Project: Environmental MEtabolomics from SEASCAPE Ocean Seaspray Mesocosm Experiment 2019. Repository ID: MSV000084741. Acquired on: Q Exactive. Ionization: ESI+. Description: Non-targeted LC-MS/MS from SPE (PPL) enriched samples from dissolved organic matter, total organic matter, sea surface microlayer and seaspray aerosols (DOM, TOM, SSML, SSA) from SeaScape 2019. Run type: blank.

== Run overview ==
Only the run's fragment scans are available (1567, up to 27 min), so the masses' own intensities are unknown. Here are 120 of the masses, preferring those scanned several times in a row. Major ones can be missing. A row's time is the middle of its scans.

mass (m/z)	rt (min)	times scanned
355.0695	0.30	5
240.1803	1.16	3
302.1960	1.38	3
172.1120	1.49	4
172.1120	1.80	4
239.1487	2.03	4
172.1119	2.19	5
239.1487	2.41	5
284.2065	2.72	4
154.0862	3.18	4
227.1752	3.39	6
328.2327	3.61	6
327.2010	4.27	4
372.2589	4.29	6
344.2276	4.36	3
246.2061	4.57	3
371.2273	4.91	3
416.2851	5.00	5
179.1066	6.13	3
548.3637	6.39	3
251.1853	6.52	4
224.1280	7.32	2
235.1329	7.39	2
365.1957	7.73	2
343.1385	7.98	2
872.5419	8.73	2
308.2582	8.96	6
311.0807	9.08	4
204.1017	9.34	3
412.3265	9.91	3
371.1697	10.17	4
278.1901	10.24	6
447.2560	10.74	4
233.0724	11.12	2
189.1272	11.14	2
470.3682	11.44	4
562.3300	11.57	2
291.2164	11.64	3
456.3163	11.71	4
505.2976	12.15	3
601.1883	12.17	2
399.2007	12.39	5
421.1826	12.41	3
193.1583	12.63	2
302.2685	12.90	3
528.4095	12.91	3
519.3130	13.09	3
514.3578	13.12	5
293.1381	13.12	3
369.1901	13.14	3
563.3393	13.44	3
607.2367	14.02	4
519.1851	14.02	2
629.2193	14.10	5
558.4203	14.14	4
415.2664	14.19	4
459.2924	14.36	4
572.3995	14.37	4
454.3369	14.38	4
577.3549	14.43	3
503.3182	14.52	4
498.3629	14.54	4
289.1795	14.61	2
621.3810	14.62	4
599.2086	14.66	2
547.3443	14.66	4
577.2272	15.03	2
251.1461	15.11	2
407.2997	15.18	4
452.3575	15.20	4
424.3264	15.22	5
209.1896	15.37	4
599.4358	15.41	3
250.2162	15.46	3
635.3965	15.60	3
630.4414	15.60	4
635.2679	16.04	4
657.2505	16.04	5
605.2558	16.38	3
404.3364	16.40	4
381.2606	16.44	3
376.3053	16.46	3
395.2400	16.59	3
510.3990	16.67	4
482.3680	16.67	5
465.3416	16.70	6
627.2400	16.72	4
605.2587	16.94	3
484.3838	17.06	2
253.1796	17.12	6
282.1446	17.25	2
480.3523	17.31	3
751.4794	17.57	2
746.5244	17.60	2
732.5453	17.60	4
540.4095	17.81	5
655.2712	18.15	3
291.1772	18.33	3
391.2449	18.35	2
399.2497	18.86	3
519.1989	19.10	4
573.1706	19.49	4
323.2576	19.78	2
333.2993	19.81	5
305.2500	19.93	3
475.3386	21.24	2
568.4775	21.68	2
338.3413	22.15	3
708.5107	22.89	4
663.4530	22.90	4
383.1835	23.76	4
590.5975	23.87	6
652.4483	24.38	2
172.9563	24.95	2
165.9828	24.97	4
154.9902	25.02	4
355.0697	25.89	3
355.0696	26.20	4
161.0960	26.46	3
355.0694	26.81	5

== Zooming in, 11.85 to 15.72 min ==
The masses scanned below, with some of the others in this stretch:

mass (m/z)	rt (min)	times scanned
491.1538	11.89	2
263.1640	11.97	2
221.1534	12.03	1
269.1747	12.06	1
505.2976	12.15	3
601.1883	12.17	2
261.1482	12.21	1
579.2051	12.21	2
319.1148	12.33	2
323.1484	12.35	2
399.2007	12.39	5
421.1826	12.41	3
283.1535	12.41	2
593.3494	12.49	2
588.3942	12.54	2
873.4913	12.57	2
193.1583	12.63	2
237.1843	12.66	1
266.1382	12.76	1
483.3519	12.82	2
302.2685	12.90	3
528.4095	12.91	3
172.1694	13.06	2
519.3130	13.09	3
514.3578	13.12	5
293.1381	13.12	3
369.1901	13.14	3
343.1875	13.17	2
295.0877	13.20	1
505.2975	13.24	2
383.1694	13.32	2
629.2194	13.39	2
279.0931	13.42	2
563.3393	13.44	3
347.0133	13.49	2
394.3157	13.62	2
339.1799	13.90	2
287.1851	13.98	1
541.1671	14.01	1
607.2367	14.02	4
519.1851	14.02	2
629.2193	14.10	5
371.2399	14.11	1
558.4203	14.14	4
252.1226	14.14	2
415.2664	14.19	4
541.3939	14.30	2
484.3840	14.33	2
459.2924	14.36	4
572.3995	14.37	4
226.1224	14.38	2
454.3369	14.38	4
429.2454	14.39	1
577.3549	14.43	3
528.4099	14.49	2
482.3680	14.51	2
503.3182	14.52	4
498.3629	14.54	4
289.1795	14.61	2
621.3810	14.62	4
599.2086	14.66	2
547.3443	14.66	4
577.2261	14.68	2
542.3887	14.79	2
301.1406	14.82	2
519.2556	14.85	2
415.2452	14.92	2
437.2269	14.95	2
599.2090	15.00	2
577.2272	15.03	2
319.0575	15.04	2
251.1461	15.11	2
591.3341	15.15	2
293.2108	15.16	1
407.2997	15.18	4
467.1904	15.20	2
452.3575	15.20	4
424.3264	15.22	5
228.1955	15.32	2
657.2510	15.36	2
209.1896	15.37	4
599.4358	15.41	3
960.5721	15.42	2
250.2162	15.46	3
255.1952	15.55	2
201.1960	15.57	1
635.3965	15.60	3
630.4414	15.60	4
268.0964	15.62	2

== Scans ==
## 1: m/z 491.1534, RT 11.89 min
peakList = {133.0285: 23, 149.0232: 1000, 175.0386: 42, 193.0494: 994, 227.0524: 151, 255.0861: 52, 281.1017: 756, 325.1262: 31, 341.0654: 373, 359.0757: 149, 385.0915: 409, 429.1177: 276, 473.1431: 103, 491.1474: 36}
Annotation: Composition C24H27O11+; not identified further. (p = 0.99) Class: Carboxylic acids and derivatives.

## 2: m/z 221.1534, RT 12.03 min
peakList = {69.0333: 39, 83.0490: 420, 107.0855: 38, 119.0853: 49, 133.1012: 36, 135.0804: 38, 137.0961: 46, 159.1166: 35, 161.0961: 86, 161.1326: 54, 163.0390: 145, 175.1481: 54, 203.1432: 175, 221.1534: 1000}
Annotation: Composition C14H21O2+; not identified further. (p = 0.99)

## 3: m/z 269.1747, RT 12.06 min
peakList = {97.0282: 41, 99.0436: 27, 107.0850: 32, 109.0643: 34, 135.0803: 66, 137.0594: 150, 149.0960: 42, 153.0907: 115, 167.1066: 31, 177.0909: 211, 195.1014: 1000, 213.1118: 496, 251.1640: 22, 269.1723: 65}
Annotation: Ion C15H25O4+, likely [M+H]+ of C15H24O4; structure open. (p = 0.93)

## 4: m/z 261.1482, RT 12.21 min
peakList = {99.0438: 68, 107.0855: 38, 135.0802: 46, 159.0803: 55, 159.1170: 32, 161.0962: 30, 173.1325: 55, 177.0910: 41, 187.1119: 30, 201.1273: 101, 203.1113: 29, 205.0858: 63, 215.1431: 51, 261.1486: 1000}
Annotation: Composition C16H21O3+; not identified further. (p = 1.00)

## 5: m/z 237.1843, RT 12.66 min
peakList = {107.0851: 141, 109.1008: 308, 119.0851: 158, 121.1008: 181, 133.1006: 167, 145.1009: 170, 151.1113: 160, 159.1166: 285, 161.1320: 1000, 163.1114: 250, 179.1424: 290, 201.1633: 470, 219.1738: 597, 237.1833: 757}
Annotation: Composition C15H25O2+; not identified further. (p = 1.00)

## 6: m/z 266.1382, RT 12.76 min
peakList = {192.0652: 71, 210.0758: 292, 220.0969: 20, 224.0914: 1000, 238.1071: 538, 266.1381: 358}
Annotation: Composition C14H20NO4+; not identified further. (p = 0.99)

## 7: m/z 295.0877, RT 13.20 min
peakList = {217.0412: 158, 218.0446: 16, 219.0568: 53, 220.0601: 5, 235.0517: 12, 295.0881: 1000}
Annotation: Ion C18H16O2P+, likely [M+H]+ of C18H15O2P; structure open. (p = 0.96) Class: Benzene and substituted derivatives.

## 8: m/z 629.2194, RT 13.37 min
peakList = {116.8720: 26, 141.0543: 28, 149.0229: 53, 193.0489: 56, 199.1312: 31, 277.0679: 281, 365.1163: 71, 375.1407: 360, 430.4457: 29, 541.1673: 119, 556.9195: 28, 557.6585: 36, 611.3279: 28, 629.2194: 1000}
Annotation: Ion C30H38NaO13+, likely [M+Na]+ of C30H38O13; structure open. (p = 0.95)

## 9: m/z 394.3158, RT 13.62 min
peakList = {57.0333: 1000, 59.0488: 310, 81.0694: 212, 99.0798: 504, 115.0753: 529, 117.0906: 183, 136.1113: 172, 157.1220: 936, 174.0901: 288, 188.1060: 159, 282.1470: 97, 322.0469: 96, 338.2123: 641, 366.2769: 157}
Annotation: Ion C20H44NO6+, likely [M+NH4]+ of C20H40O6; structure open. (p = 0.91). Class: Organooxygen compounds.
Chance of each structure for C20H40O6 [M+NH4]+:
  C=CCOCC(C)OCC(C)OCC(C)OCC(C)OCC(C)OCC (in silico): 0.08
  C=CCOC(C)COC(C)COC(C)COC(C)COC(C)COCC (in silico): 0.04
  not listed: 0.88

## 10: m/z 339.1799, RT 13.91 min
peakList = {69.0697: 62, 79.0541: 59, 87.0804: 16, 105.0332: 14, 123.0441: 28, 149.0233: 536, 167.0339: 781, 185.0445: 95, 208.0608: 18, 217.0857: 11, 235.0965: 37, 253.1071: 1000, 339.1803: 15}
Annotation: Ion C18H27O6+, likely [M+H]+ of C18H26O6; structure open. (p = 0.99).
Chance of each structure for C18H26O6 [M+H]+:
  bis(3-hydroxy-2,2-dimethylpropyl) benzene-1,4-dicarboxylate, CC(C)(CO)COC(=O)c1ccc(C(=O)OCC(C)(C)CO)cc1: 0.29
  bis(5-hydroxypentyl) benzene-1,4-dicarboxylate, O=C(OCCCCCO)c1ccc(C(=O)OCCCCCO)cc1: 0.19
  not listed: 0.52

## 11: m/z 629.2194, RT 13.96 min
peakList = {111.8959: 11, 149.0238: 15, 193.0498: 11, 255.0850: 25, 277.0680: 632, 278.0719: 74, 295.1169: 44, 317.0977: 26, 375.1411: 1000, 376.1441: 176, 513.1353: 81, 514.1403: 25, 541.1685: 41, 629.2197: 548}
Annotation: Ion C30H38NaO13+, likely [M+Na]+ of C30H38O13; structure open. (p = 0.98)

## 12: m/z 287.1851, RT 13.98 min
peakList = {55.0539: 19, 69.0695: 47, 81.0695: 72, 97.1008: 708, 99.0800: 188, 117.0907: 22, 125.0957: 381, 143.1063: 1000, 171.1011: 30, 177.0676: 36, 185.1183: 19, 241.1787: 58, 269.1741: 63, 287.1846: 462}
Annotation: Level 3: related to the [M+H]+ ion of Gemcabene, CC(C)(CCCCOCCCCC(C)(C)C(=O)O)C(=O)O, with -CH4 (-16.0313 Da). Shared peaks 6, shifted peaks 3. Ion C15H27O5+, neutral C15H26O5. The link is tentative.

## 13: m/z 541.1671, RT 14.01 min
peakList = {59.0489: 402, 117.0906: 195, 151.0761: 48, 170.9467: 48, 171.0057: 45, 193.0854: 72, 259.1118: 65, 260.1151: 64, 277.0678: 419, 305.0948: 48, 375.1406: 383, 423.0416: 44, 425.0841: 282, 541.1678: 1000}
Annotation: Ion C26H30NaO11+, likely [M+Na]+ of C26H30O11; structure open. (p = 0.92)

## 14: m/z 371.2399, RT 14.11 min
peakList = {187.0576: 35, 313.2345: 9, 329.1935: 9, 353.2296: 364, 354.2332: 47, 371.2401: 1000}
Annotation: Ion C18H36NaO6+, likely [M+Na]+ of C18H36O6; structure open. (p = 0.98)

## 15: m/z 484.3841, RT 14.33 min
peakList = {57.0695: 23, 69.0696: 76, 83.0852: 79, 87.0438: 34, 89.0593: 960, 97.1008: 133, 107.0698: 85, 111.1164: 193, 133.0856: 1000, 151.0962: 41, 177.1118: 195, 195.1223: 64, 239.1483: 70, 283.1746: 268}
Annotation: Ion C24H54NO8+, likely [M+NH4]+ of C24H50O8; structure open. (p = 0.97).
Chance of each structure for C24H50O8 [M+NH4]+:
  OCCCCCCCCCCCCOCCOCCOCCOCCOCCOCCO: 0.26
  CCCCCCCCCCC(O)COCCOCCOCCOCCOCCOCCO: 0.06
  not listed: 0.68

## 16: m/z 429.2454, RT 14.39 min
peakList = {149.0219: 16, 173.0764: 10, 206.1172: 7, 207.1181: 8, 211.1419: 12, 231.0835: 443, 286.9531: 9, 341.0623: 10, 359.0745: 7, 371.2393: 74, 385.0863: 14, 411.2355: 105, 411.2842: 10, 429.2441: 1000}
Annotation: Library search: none. Formula candidates: C26H37O3S+, score 0.46. Precursor loses H2O to 411.2355.

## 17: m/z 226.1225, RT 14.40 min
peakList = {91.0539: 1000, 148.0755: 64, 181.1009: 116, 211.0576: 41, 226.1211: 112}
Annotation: Composition C15H16NO+; not identified further. (p = 1.00)

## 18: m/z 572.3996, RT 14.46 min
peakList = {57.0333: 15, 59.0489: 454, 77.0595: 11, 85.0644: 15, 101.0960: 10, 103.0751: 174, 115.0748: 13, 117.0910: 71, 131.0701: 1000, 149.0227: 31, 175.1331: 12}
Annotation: Ion C27H58NO11+, likely [M+NH4]+ of C27H54O11; structure open. (p = 0.99).
Chance of each structure for C27H54O11 [M+NH4]+:
  CC(O)COC(C)COC(C)COC(C)COC(C)COC(C)COC(C)COC(C)COC(C)C(=O)O (in silico): 0.10
  CC(O)COC(C)COC(C)COC(C)C(=O)OC(C)COC(C)COC(C)COC(C)COC(C)CO: 0.08
  CC(O)COC(C)COC(C)COC(C)COC(C)COC(C)COC(C)COC(C)COCCC(=O)O: 0.07
  not listed: 0.75

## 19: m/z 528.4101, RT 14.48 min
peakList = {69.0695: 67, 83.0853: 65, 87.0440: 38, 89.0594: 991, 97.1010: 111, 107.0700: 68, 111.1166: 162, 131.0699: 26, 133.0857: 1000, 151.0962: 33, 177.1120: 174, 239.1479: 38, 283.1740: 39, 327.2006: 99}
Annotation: Ion C26H58NO9+, likely [M+NH4]+ of C26H54O9; structure open. (p = 0.99).
Chance of each structure for C26H54O9 [M+NH4]+:
  CCCCCCCCCCC(O)COCCOCCOCCOCCOCCOCCOCCO: 0.15
  OCCCCCCCCCCCCOCCOCCOCCOCCOCCOCCOCCO (in silico): 0.05
  CCCCCCCCCCCC(O)OCCOCCOCCOCCOCCOCCOCCO (in silico): 0.03
  not listed: 0.77

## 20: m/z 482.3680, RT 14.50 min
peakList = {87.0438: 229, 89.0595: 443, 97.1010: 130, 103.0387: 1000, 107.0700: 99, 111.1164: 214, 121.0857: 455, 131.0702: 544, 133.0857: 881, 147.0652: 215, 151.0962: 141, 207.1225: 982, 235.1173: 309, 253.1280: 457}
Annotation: Ion C24H52NO8+, likely [M+NH4]+ of C24H48O8; structure open. (p = 0.97)

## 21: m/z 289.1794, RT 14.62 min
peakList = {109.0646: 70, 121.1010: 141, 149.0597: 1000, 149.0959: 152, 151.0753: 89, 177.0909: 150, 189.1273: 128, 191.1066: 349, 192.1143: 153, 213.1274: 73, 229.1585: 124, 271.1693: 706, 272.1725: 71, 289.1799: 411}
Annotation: Composition C18H25O3+; not identified further. (p = 1.00)

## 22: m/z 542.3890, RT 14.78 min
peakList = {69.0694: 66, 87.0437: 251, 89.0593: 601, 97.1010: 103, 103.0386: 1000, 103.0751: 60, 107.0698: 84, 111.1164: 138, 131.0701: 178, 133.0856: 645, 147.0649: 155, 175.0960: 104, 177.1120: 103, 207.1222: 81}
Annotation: Ion C26H56NO10+, likely [M+NH4]+ of C26H52O10; structure open. (p = 0.96)

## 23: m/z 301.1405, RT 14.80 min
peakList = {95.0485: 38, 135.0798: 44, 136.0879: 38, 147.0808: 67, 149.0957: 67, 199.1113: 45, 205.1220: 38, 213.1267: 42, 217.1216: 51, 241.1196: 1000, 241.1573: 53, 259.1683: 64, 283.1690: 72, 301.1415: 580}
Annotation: Ion C16H22NaO4+, likely [M+Na]+ of C16H22O4; structure open. (p = 0.73)

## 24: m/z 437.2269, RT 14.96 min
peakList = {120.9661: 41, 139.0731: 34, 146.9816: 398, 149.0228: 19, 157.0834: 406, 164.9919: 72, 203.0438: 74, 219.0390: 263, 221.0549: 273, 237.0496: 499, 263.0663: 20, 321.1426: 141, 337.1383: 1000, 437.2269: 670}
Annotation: Ion C18H39NaO8P+, likely [M+Na]+ of C18H39O8P; structure open. (p = 0.97). Class: Organic phosphoric acids and derivatives.
Chance of each structure for C18H39O8P [M+Na]+:
  bis(2-butoxyethyl) 2-(4-hydroxybutoxy)ethyl phosphate, CCCCOCCOP(=O)(OCCOCCCC)OCCOCCCCO: 0.36
  bis(2-butoxyethyl) 2-(3-hydroxybutoxy)ethyl phosphate, CCCCOCCOP(=O)(OCCOCCCC)OCCOCCC(C)O: 0.25
  bis(2-butoxyethyl) 2-(2-hydroxybutoxy)ethyl phosphate, CCCCOCCOP(=O)(OCCOCCCC)OCCOCC(O)CC (in silico): 0.04
  not listed: 0.35

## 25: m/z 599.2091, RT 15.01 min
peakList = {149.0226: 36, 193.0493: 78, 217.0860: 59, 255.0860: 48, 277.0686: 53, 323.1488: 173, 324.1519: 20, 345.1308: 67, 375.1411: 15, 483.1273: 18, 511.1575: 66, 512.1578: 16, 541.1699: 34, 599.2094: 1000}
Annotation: Ion C29H36NaO12+, likely [M+Na]+ of C29H36O12; structure open. (p = 0.94).
Chance of each structure for C29H36O12 [M+Na]+:
  CC(C)(COC(=O)c1ccc(C(=O)OCCOCCO)cc1)COC(=O)c1ccc(C(=O)OCCOCCO)cc1 (in silico): 0.16
  not listed: 0.84

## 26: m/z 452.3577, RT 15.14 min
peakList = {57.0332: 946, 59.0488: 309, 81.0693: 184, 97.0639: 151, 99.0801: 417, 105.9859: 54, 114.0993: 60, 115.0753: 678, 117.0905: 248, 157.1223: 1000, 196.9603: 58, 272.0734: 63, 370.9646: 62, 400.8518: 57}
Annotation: Ion C23H50NO7+, likely [M+NH4]+ of C23H46O7; structure open. (p = 0.92) Class: Organooxygen compounds.

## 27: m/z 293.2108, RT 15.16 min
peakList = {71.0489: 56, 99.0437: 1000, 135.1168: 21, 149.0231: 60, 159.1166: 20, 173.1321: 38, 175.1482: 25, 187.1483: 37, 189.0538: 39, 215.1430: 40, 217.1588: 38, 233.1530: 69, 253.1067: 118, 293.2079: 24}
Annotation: Tentative composition C18H29O3+. (p = 0.56)

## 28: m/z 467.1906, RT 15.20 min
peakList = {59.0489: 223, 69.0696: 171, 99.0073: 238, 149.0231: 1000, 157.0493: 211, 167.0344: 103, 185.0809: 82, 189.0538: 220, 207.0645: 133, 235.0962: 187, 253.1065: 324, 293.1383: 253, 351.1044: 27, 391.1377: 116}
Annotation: Composition C23H31O10+; not identified further. (p = 0.95)

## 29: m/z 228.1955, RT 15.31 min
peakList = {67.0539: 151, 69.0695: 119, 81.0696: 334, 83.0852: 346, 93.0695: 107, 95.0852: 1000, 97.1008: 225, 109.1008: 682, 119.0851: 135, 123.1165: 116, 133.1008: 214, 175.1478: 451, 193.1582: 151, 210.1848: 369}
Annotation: Composition C13H26NO2+; not identified further. (p = 1.00) Class: Fatty Acyls.

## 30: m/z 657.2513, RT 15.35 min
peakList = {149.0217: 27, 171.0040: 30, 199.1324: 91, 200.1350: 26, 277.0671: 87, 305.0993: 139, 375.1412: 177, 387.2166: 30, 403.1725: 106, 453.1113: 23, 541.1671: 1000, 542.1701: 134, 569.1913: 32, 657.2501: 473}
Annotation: Ion C32H42NaO13+, likely [M+Na]+ of C32H42O13; structure open. (p = 0.92)

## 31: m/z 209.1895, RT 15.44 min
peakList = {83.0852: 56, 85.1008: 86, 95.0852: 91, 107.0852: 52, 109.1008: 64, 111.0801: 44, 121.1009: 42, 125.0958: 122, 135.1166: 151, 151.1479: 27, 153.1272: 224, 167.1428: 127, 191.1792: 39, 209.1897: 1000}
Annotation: Composition C14H25O+; not identified further. (p = 1.00)

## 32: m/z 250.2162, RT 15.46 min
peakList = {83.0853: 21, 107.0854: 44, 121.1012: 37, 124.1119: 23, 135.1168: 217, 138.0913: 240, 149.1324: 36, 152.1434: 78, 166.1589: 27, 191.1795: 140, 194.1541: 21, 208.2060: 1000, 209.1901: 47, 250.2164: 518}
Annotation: Composition C16H28NO+; not identified further. (p = 0.99)

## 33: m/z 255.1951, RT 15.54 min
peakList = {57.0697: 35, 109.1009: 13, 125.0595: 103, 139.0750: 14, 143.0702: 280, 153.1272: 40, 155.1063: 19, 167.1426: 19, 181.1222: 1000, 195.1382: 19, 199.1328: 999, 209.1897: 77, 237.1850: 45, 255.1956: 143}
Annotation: Composition C15H27O3+; not identified further. (p = 1.00)

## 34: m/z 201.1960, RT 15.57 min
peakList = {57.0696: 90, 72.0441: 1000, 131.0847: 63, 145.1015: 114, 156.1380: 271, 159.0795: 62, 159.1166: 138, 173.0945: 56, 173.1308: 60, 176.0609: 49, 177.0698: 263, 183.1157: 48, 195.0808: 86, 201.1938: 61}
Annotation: Tentative composition C11H25N2O+. The call may need more than this one scan. (p = 0.80).
Chance of each structure for C11H24N2O [M+H]+:
  CCCCCCNCCCNC(C)=O (in silico): 0.09
  CCC(C)C(C)NCCCNC(C)=O (in silico): 0.04
  not listed: 0.87

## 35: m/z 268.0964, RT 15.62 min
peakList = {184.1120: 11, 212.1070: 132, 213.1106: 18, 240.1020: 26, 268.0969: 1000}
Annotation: Composition C16H14NO3+; not identified further. (p = 0.99) Class: Coumarins and derivatives.

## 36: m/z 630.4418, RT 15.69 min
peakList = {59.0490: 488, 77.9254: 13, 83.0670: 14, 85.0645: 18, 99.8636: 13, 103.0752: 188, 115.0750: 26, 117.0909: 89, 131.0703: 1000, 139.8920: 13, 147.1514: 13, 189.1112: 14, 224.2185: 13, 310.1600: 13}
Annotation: Ion C30H64NO12+, likely [M+NH4]+ of C30H60O12; structure open. (p = 0.95).
Chance of each structure for C30H60O12 [M+NH4]+:
  CC(O)COC(C)COC(C)COC(C)COC(C)COC(C)COC(C)COC(C)COC(C)COC(C)C(=O)O (in silico): 0.11
  CC(O)COC(C)COC(C)COC(C)COC(C)COC(C)COC(C)COC(C)COC(C)COCCC(=O)O: 0.04
  not listed: 0.85

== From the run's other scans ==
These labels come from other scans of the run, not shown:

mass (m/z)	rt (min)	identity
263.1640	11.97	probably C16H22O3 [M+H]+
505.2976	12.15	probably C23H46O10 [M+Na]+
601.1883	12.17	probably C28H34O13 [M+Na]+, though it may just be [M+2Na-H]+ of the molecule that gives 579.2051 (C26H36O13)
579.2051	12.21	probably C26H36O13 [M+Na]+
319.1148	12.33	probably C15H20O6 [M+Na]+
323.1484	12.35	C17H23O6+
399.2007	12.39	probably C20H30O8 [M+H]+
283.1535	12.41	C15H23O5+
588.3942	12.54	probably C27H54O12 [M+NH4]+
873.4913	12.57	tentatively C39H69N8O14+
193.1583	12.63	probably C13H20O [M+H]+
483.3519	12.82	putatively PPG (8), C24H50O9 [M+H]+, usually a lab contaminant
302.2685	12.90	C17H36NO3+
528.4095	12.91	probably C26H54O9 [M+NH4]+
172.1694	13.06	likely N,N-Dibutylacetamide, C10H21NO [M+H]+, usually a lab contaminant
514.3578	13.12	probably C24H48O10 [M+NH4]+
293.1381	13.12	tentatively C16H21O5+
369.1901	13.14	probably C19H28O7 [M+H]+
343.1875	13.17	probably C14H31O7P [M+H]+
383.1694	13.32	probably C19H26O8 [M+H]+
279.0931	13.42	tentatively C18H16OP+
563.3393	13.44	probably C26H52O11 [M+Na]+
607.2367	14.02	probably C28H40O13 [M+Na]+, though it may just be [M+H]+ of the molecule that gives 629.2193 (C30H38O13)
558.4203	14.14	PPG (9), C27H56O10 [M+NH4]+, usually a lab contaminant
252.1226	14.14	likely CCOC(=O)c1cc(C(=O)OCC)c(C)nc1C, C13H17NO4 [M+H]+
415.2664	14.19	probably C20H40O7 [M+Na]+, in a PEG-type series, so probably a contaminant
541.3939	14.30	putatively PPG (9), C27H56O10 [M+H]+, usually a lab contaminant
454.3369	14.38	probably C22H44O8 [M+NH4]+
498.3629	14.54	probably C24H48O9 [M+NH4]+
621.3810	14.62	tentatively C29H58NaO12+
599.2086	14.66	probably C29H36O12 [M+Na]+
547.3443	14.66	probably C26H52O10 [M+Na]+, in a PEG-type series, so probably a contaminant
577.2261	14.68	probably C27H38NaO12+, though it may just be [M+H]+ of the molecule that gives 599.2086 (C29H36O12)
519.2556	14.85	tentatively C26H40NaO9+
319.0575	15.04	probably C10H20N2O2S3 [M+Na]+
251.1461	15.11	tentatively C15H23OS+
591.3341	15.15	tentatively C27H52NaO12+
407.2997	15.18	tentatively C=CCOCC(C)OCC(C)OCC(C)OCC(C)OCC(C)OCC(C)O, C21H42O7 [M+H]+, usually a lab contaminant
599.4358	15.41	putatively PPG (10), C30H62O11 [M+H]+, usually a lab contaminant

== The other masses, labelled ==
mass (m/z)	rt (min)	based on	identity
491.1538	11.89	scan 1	C24H27O11+
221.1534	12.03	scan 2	C14H21O2+
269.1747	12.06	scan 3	probably C15H24O4 [M+H]+
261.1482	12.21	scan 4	C16H21O3+
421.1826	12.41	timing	probably [M+Na]+ of the molecule that gives 399.2007 (C20H30O8)
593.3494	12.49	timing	probably [M+Na]+ of the molecule that gives 588.3942 (C27H54O12)
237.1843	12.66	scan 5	C15H25O2+
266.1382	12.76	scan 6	C14H20NO4+
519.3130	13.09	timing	probably [M+Na]+ of the molecule that gives 514.3578 (C24H48O10)
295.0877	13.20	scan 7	probably C18H15O2P [M+H]+
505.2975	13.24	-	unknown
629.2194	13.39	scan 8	probably C30H38O13 [M+Na]+
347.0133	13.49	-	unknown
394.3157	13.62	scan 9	probably C20H40O6 [M+NH4]+
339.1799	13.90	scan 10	probably C18H26O6 [M+H]+
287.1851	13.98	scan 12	probably C15H26O5 [M+H]+
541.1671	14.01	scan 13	probably C26H30O11 [M+Na]+
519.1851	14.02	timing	probably [M+H]+ of the molecule that gives 541.1671 (C26H30O11)
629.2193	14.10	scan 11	probably C30H38O13 [M+Na]+
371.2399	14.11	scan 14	probably C18H36O6 [M+Na]+, in a PEG-type series, so probably a contaminant
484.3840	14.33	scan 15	probably C24H50O8 [M+NH4]+
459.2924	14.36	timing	probably [M+Na]+ of the molecule that gives 454.3369 (C22H44O8)
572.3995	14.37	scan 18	probably C27H54O11 [M+NH4]+
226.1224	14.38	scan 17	C15H16NO+
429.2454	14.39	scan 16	unknown
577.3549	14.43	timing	probably [M+Na]+ of the molecule that gives 572.3995 (C27H54O11)
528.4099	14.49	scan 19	probably C26H54O9 [M+NH4]+
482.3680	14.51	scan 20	probably C24H48O8 [M+NH4]+
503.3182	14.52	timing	probably [M+Na]+ of the molecule that gives 498.3629 (C24H48O9)
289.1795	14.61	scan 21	C18H25O3+
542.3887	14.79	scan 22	probably C26H52O10 [M+NH4]+
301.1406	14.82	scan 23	probably C16H22O4 [M+Na]+
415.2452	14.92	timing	probably [M+H]+ of the molecule that gives 437.2269 (C18H39O8P)
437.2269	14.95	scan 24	probably C18H39O8P [M+Na]+
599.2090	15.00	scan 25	probably C29H36O12 [M+Na]+
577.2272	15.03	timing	probably [M+H]+ of the molecule that gives 599.2090 (C29H36O12)
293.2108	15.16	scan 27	tentatively C18H29O3+
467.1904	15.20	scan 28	C23H31O10+
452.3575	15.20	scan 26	probably C23H46O7 [M+NH4]+
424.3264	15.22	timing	probably [M+NH4]+ of the molecule that gives 407.2997 (tentatively C=CCOCC(C)OCC(C)OCC(C)OCC(C)OCC(C)OCC(C)O), usually a lab contaminant
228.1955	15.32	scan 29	C13H26NO2+
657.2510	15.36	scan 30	probably C32H42O13 [M+Na]+
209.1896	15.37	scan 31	C14H25O+
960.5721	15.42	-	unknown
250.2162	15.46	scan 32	C16H28NO+
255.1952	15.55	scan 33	C15H27O3+
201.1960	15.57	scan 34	tentatively C11H25N2O+
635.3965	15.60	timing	probably [M+Na]+ of the molecule that gives 630.4414 (C30H60O12)
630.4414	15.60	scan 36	probably C30H60O12 [M+NH4]+
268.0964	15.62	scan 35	C16H14NO3+

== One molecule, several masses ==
- At 12.39 min, 2 masses probably come from one molecule, C20H30O8: 399.2007 [M+H]+ and 421.1826 [M+Na]+.
- At 12.54 min, 2 masses probably come from one molecule, C27H54O12: 588.3942 [M+NH4]+ and 593.3494 [M+Na]+.
- At 13.12 min, 2 masses probably come from one molecule, C24H48O10: 514.3578 [M+NH4]+ and 519.3130 [M+Na]+.
- At 14.01 min, 2 masses probably come from one molecule, C26H30O11: 541.1671 [M+Na]+ and 519.1851 [M+H]+.
- At 14.37 min, 2 masses probably come from one molecule, C27H54O11: 572.3995 [M+NH4]+ and 577.3549 [M+Na]+.
- At 14.38 min, 2 masses probably come from one molecule, C22H44O8: 454.3369 [M+NH4]+ and 459.2924 [M+Na]+.
- At 14.54 min, 2 masses probably come from one molecule, C24H48O9: 498.3629 [M+NH4]+ and 503.3182 [M+Na]+.
- At 14.95 min, 2 masses probably come from one molecule, C18H39O8P: 437.2269 [M+Na]+ and 415.2452 [M+H]+.
- At 15.00 min, 2 masses probably come from one molecule, C29H36O12: 599.2090 [M+Na]+ and 577.2272 [M+H]+.
- At 15.18 min, 2 masses probably come from one molecule, tentatively C=CCOCC(C)OCC(C)OCC(C)OCC(C)OCC(C)OCC(C)O (C21H42O7), usually a lab contaminant: 407.2997 [M+H]+ and 424.3264 [M+NH4]+.
- At 15.60 min, 2 masses probably come from one molecule, C30H60O12: 630.4414 [M+NH4]+ and 635.3965 [M+Na]+.